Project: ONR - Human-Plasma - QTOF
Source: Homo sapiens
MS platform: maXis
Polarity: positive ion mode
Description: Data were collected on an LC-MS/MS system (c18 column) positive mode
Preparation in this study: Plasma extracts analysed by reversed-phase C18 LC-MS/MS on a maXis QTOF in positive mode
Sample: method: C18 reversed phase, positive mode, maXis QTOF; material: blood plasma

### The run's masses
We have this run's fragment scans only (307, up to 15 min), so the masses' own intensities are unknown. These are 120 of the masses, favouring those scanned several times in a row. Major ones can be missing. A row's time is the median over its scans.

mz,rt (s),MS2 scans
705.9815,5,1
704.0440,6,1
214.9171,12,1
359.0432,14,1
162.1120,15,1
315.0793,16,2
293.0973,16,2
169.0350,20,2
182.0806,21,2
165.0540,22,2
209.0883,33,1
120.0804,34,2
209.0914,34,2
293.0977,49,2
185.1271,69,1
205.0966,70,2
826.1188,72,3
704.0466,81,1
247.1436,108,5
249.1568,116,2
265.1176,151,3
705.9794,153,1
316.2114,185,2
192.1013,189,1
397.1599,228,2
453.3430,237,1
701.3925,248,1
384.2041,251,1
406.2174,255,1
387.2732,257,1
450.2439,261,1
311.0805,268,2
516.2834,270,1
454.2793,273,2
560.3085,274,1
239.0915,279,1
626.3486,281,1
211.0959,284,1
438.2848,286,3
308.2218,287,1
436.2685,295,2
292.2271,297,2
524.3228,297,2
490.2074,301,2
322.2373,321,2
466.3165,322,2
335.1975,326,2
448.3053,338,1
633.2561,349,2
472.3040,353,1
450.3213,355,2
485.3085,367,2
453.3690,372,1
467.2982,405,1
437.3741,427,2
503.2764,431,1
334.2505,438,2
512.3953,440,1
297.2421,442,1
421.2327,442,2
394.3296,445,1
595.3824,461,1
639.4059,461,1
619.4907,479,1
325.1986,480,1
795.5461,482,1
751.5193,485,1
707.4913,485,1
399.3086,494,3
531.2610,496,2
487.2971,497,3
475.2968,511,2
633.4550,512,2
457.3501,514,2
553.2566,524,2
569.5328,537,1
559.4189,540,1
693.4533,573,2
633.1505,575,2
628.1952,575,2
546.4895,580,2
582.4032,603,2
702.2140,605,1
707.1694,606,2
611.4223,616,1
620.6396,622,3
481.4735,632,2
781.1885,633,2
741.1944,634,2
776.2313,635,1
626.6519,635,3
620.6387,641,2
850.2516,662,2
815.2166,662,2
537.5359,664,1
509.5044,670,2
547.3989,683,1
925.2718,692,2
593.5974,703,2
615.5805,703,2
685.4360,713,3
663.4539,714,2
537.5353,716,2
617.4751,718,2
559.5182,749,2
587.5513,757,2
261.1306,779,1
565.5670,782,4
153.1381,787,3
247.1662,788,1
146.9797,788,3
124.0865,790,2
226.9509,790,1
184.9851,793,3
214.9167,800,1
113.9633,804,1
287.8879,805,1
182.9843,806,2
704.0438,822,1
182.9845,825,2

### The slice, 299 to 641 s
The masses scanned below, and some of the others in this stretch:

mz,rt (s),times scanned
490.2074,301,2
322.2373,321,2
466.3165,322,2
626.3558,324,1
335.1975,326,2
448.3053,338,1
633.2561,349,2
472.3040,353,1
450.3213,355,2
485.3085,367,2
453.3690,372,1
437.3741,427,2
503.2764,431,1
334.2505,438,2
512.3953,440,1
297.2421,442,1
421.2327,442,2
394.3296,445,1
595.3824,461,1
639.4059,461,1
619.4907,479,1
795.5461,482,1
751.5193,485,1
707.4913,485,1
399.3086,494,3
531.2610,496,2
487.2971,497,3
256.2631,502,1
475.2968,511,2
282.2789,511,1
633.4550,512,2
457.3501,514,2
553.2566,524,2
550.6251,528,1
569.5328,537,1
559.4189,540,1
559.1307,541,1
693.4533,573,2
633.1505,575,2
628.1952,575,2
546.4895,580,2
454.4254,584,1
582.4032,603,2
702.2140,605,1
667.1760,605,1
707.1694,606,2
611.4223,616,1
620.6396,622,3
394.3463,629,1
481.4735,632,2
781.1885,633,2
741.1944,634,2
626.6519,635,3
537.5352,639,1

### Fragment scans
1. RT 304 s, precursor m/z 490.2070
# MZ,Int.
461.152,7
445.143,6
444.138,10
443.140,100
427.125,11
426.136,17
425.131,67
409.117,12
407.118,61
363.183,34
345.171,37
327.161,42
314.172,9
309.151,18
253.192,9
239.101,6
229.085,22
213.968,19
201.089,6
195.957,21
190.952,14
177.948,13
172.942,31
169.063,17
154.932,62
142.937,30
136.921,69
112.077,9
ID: Best ion formula, uncertain: C25H32NO9+. A better scan would help confirm this. Much of the strong signal is not assigned to this ion.

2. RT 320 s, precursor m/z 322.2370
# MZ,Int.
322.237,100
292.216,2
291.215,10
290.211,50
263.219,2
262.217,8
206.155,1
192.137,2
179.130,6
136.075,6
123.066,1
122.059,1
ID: [M+H]+ of C19H31NO3; a weak lead is methyl 12-(5-hydroxy-6-methyl-2-pyridinyl)dodecanoate, COC(=O)CCCCCCCCCCCc1ccc(O)c(C)n1 or something close to it.
Peaks:
- 136.075 C8H10NO+
- 179.130 C11H17NO+•
- 290.211 C18H28NO2+ loss of CH4O
- 322.237 C19H32NO3+ precursor
Structure candidates for C19H31NO3 [M+H]+, most likely first:
- methyl 12-(5-hydroxy-6-methyl-2-pyridinyl)dodecanoate, COC(=O)CCCCCCCCCCCc1ccc(O)c(C)n1 (0.27)
- not listed (0.73)

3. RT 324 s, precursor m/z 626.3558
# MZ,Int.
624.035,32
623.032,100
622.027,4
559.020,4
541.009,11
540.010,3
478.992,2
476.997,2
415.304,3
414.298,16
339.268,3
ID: C32H52NO11+; most likely C32H51NO11 as [M+H]+. No structure assigned. Much of the strong signal is not assigned to this ion.

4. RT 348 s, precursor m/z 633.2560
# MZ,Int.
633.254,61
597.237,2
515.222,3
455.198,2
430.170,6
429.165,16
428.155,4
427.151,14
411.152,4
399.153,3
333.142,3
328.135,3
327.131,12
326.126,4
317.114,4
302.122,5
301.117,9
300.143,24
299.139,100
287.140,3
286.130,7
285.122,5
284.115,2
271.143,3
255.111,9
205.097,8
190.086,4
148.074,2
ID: Best ion formula, uncertain: C33H37N4O9+.
Peaks:
- 190.086 C11H12NO2+
- 205.097 C11H13N2O2+
- 255.111 C15H15N2O2+
- 285.122 C16H17N2O3+
- 299.139 C17H19N2O3+
- 301.117 C16H17N2O4+
- 302.122 C13H20NO7+
- 326.126 C21H16N3O+
- 327.131 C18H19N2O4+
- 411.152 C22H23N2O6+
- 427.151 C27H23O5+
- 429.165 C22H25N2O7+
- 633.254 C33H37N4O9+ precursor

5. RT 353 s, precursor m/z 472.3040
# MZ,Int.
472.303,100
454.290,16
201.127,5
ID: Likely glycodeoxycholic acid, CC(CCC(=O)NCC(=O)O)C1CCC2C3CCC4CC(O)CCC4(C)C3CC(O)C12C or a close isomer (C26H43NO5, [M+Na]+). Class: Steroids and steroid derivatives. A better scan would help confirm this.
Peaks:
- 201.127 C14H17O+
- 454.290 C26H41NNaO4+ loss of H2O
- 472.303 C26H43NNaO5+ precursor
Structure candidates for C26H43NO5 [M+Na]+, most likely first:
- glycodeoxycholic acid, CC(CCC(=O)NCC(=O)O)C1CCC2C3CCC4CC(O)CCC4(C)C3CC(O)C12C (0.43)
- not listed (0.57)

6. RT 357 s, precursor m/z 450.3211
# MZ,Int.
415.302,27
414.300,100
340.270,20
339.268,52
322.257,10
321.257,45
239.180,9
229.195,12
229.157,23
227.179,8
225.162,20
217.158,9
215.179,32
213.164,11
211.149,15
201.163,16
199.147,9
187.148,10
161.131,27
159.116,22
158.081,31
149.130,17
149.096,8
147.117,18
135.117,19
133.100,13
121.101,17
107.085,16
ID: Appears at about the same time as scan 5, and together they fit one molecule, C26H43NO5, as [M+Na]+ there and [M+H]+ here. From this scan alone: Likely Glycoursodeoxycholic acid, CC(CCC(=O)NCC(=O)O)C1CCC2C3C(O)CC4CC(O)CCC4(C)C3CCC12C (C26H43NO5, [M+H]+). Class: Steroids and steroid derivatives.
Peaks:
- 107.085 C8H11+
- 121.101 C9H13+
- 133.100 C10H13+
- 135.117 C10H15+
- 147.117 C11H15+
- 149.096 C10H13O+
- 158.081 C7H12NO3+ (*C(C)CCC(=O)NCC(=O)O)
- 159.116 C12H15+
- 187.148 C14H19+
- 199.147 C15H19+
- 201.163 C15H21+
- 213.164 C16H21+
- 215.179 C16H23+
- 217.158 C15H21O+
- 225.162 C17H21+
- 227.179 C17H23+
- 229.195 C17H25+
- 239.180 C18H23+
- 321.257 C24H33+
- 322.257 C16H36NO5+
- 339.268 C24H35O+
- 414.300 C26H40NO3+ loss of 2 H2O
Structure candidates for C26H43NO5 [M+H]+, most likely first:
- Glycoursodeoxycholic acid, CC(CCC(=O)NCC(=O)O)C1CCC2C3C(O)CC4CC(O)CCC4(C)C3CCC12C (0.82)
- glycodeoxycholic acid, CC(CCC(=O)NCC(=O)O)C1CCC2C3CCC4CC(O)CCC4(C)C3CC(O)C12C (0.03)
- not listed (0.15)

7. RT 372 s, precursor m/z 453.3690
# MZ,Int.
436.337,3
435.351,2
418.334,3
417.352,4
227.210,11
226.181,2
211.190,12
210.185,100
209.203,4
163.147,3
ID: Candidate ion formulas, none certain: C26H49N2O4+ 0.28.

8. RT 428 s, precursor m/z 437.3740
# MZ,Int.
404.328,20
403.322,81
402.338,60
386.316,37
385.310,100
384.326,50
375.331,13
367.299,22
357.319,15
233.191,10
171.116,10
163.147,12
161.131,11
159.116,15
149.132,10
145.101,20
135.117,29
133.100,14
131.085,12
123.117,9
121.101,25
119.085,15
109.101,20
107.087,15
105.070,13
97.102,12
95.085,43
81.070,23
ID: Low-mass fragments fit 171.116 C13H15+, 163.147 C12H19+, 161.131 C12H17+, 159.116 C12H15+, 149.132 C11H17+, 145.101 C11H13+, 135.117 C10H15+, 133.100 C10H13+, 131.085 C10H11+, 123.117 C9H15+, 121.101 C9H13+, 119.085 C9H11+, 109.101 C8H13+, 105.070 C8H9+, 95.085 C7H11+, 81.070 C6H9+.

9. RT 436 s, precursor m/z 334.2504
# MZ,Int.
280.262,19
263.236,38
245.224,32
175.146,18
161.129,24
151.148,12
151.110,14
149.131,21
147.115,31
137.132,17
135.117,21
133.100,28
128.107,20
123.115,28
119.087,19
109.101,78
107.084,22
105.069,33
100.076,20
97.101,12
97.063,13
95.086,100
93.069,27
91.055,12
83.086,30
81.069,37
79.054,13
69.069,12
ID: Low-mass fragments fit 151.148 C11H19+, 149.131 C11H17+, 137.132 C10H17+, 135.117 C10H15+, 133.100 C10H13+, 109.101 C8H13+, 105.069 C8H9+, 100.076 C5H10NO+, 97.101 C7H13+, 95.086 C7H11+, 93.069 C7H9+, 91.055 C7H7+, 83.086 C6H11+, 81.069 C6H9+, 79.054 C6H7+. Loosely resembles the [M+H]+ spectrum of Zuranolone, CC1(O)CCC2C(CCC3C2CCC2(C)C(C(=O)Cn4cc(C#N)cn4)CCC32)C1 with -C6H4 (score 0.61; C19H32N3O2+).

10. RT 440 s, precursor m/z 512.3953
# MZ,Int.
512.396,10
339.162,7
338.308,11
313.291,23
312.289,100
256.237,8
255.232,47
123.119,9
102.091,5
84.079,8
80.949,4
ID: C29H54NO6+; most likely C29H53NO6 as [M+H]+. No structure assigned. A better scan would help confirm this.
Peaks:
- 102.091 C5H12NO+
- 255.232 C16H31O2+
- 312.289 C19H38NO2+
- 512.396 C29H54NO6+ precursor
Structure candidates for C29H53NO6 [M+H]+, most likely first:
- CCCCCCCCCCCCCC(=O)OCCN1C(C)(C)CC(OC(=O)CCC(=O)O)CC1(C)C (in silico) (0.11)
- not listed (0.89)

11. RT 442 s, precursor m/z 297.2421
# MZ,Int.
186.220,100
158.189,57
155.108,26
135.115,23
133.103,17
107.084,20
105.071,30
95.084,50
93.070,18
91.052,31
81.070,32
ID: C18H33O3+; most likely C18H32O3 as [M+H]+. No structure assigned.

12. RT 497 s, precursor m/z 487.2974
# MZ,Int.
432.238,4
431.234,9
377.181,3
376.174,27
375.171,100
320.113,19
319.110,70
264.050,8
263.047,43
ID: Tentatively CC(C)(C)c1cc2c(c(C(C)(C)C)c1)OP(=O)(O)Oc1c(cc(C(C)(C)C)cc1C(C)(C)C)C2 (C29H43O4P, [M+H]+). A better scan would help confirm this.
Peaks:
- 375.171 C21H28O4P+
- 431.234 C25H36O4P+ loss of C4H8
Structure candidates for C29H43O4P [M+H]+, most likely first:
- CC(C)(C)c1cc2c(c(C(C)(C)C)c1)OP(=O)(O)Oc1c(cc(C(C)(C)C)cc1C(C)(C)C)C2 (0.53)
- not listed (0.47)

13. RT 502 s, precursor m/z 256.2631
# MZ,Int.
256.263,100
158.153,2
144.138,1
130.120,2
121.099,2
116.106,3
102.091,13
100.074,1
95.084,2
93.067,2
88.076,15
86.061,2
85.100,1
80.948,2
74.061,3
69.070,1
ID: Likely Palmitamide, CCCCCCCCCCCCCCCC(N)=O or a close isomer (C16H33NO, [M+H]+). Class: Fatty Acyls.
Peaks:
- 69.070 C5H9+
- 85.100 C6H13+
- 86.061 C4H8NO+
- 88.076 C4H10NO+
- 100.074 C5H10NO+
- 102.091 C5H12NO+
- 116.106 C6H14NO+
- 144.138 C8H18NO+
- 158.153 C9H20NO+ loss of C7H14
- 256.263 C16H34NO+ precursor

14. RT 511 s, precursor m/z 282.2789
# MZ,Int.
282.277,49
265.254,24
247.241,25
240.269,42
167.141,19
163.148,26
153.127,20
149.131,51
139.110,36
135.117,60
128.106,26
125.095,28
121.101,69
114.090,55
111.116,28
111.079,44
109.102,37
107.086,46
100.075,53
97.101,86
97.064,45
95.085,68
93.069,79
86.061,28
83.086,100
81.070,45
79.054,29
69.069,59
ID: A weak lead: FA 18:1 amide, C18H35NO, [M+H]+.
Peaks:
- 69.069 C5H9+
- 79.054 C6H7+
- 81.070 C6H9+
- 83.086 C6H11+
- 86.061 C4H8NO+
- 93.069 C7H9+
- 95.085 C7H11+
- 97.064 C6H9O+
- 97.101 C7H13+
- 100.075 C5H10NO+
- 107.086 C8H11+
- 109.102 C8H13+
- 111.079 C7H11O+
- 111.116 C8H15+
- 114.090 C6H12NO+
- 121.101 C9H13+
- 125.095 C8H13O+
- 128.106 C7H14NO+
- 135.117 C10H15+
- 139.110 C9H15O+
- 149.131 C11H17+
- 153.127 C10H17O+
- 240.269 C16H34N+ loss of C2H2O
- 247.241 C18H31+ loss of H2O + NH3
- 282.277 C18H36NO+ precursor

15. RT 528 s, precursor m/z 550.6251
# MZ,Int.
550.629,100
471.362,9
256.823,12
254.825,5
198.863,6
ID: Likely inorganic or metal-containing ion.

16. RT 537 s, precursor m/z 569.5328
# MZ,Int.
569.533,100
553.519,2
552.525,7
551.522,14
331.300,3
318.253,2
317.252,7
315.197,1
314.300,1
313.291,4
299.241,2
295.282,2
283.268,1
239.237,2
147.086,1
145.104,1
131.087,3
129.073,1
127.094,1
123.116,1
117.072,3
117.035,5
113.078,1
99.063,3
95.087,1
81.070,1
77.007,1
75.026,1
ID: Precursor loses H2O to 551.522. Low-mass fragments fit 123.116 C9H15+, 81.070 C6H9+.

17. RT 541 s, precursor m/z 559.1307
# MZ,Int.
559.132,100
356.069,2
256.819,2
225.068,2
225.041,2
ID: Likely siloxane background ion. A better scan would help confirm this.

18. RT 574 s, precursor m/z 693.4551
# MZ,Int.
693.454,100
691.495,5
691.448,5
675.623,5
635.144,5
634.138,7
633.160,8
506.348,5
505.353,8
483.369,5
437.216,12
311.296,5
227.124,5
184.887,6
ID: Ion formula C37H66NaO10+; adduct and structure open. A better scan would help confirm this.

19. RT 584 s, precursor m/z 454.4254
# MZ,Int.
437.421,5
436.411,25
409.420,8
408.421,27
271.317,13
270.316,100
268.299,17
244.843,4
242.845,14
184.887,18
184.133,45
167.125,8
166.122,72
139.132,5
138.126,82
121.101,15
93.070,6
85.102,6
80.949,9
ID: [M+H]+ of C28H55NO3; a weak lead is 10-(octadecylamino)-10-oxodecanoic acid, CCCCCCCCCCCCCCCCCCNC(=O)CCCCCCCCC(=O)O or something close to it. Class: Fatty Acyls.
Peaks:
- 85.102 C6H13+
- 93.070 C7H9+
- 121.101 C9H13+
- 138.126 C9H16N+
- 166.122 C10H16NO+
- 184.133 C10H18NO2+
- 268.299 C18H38N+
- 270.316 C18H40N+
- 436.411 C28H54NO2+ loss of H2O

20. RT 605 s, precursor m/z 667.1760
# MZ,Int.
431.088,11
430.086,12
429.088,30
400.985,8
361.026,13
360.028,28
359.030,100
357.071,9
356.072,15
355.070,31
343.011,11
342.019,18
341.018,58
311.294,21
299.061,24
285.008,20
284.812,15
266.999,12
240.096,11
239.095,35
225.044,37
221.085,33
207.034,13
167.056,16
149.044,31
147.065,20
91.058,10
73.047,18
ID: Likely siloxane background ion.

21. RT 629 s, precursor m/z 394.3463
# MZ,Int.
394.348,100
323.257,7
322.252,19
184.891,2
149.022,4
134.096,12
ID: Tentatively DODPA, CC(C)(C)CC(C)(C)c1ccc(Nc2ccc(C(C)(C)CC(C)(C)C)cc2)cc1 (C28H43N, [M+H]+). Class: Benzene and substituted derivatives.
Peaks:
- 134.096 C9H12N+
- 322.252 C23H32N+ loss of C5H12
- 394.348 C28H44N+ precursor
Structure candidates for C28H43N [M+H]+, most likely first:
- DODPA, CC(C)(C)CC(C)(C)c1ccc(Nc2ccc(C(C)(C)CC(C)(C)C)cc2)cc1 (0.55)
- CCCCCC(C)(C)c1ccc(Nc2ccc(C(C)(C)CCCCC)cc2)cc1 (0.07)
- CCC(C)(C)C(C)(C)c1ccc(Nc2ccc(C(C)(C)C(C)(C)CC)cc2)cc1 (0.03)
- not listed (0.35)

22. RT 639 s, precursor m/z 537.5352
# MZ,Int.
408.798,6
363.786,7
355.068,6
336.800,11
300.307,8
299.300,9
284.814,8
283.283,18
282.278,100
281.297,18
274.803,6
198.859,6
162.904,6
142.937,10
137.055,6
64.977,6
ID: [M+H]+ of C34H68N2O2; a weak lead is N-[2-(hexadecanoylamino)ethyl]hexadecanamide, CCCCCCCCCCCCCCCC(=O)NCCNC(=O)CCCCCCCCCCCCCCC or something close to it. Class: Fatty Acyls. A better scan would help confirm this.
Peaks:
- 282.278 C18H36NO+

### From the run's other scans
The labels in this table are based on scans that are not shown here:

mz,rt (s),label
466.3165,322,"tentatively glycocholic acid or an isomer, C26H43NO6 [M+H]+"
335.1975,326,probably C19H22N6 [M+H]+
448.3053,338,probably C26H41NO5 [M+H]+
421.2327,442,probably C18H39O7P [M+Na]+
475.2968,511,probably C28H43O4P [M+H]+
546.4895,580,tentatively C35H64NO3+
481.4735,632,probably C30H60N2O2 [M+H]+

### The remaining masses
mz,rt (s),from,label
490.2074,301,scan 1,tentatively C25H32NO9+ (the spectrum may be mixed)
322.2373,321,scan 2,"tentatively methyl 12-(5-hydroxy-6-methyl-2-pyridinyl)dodecanoate or an isomer, C19H31NO3 [M+H]+"
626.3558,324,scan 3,probably C32H51NO11 [M+H]+ (the spectrum may be mixed)
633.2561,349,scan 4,tentatively C33H37N4O9+
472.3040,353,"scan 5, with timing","likely glycodeoxycholic acid or an isomer, C26H43NO5 [M+Na]+, though it may just be [M+Na]+ of the molecule that gives 450.3213 (likely Glycoursodeoxycholic acid)"
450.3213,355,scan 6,"likely Glycoursodeoxycholic acid, C26H43NO5 [M+H]+"
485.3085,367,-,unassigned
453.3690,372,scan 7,unassigned
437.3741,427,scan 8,unassigned
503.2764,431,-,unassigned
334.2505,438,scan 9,unassigned
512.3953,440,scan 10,probably C29H53NO6 [M+H]+
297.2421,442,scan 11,probably C18H32O3 [M+H]+
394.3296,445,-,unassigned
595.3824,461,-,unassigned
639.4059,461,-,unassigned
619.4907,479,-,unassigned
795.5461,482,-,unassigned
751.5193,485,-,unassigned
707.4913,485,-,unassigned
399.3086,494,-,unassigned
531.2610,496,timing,"probably [M+2Na-H]+ of the molecule that gives 487.2971 (C29H43O4P), usually a lab contaminant"
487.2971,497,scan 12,"tentatively CC(C)(C)c1cc2c(c(C(C)(C)C)c1)OP(=O)(O)Oc1c(cc(C(C)(C)C)cc1C(C)(C)C)C2, C29H43O4P [M+H]+, usually a lab contaminant"
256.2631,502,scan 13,"likely Palmitamide or an isomer, C16H33NO [M+H]+, usually a lab contaminant"
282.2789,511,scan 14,"tentatively FA 18:1 amide, C18H35NO [M+H]+, usually a lab contaminant"
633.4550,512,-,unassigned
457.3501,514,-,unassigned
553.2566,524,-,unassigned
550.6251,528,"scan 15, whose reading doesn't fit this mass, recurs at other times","unassigned (perhaps background, or a peak's tail)"
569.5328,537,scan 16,unassigned
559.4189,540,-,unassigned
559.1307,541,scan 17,probably a siloxane background ion
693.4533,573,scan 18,probably C37H66NaO10+
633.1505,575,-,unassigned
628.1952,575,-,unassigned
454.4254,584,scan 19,"tentatively 10-(octadecylamino)-10-oxodecanoic acid or an isomer, C28H55NO3 [M+H]+, usually a lab contaminant"
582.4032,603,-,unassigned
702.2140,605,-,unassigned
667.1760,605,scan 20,probably a siloxane background ion
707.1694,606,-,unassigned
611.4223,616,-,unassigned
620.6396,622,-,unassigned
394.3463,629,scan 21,"tentatively DODPA, C28H43N [M+H]+, usually a lab contaminant"
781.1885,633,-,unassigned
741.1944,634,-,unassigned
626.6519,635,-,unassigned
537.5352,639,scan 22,"tentatively N-[2-(hexadecanoylamino)ethyl]hexadecanamide or an isomer, C34H68N2O2 [M+H]+, usually a lab contaminant"

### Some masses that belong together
- At 497 s, 2 masses probably come from one molecule, tentatively CC(C)(C)c1cc2c(c(C(C)(C)C)c1)OP(=O)(O)Oc1c(cc(C(C)(C)C)cc1C(C)(C)C)C2 (C29H43O4P), usually a lab contaminant: 487.2971 [M+H]+ and 531.2610 [M+2Na-H]+.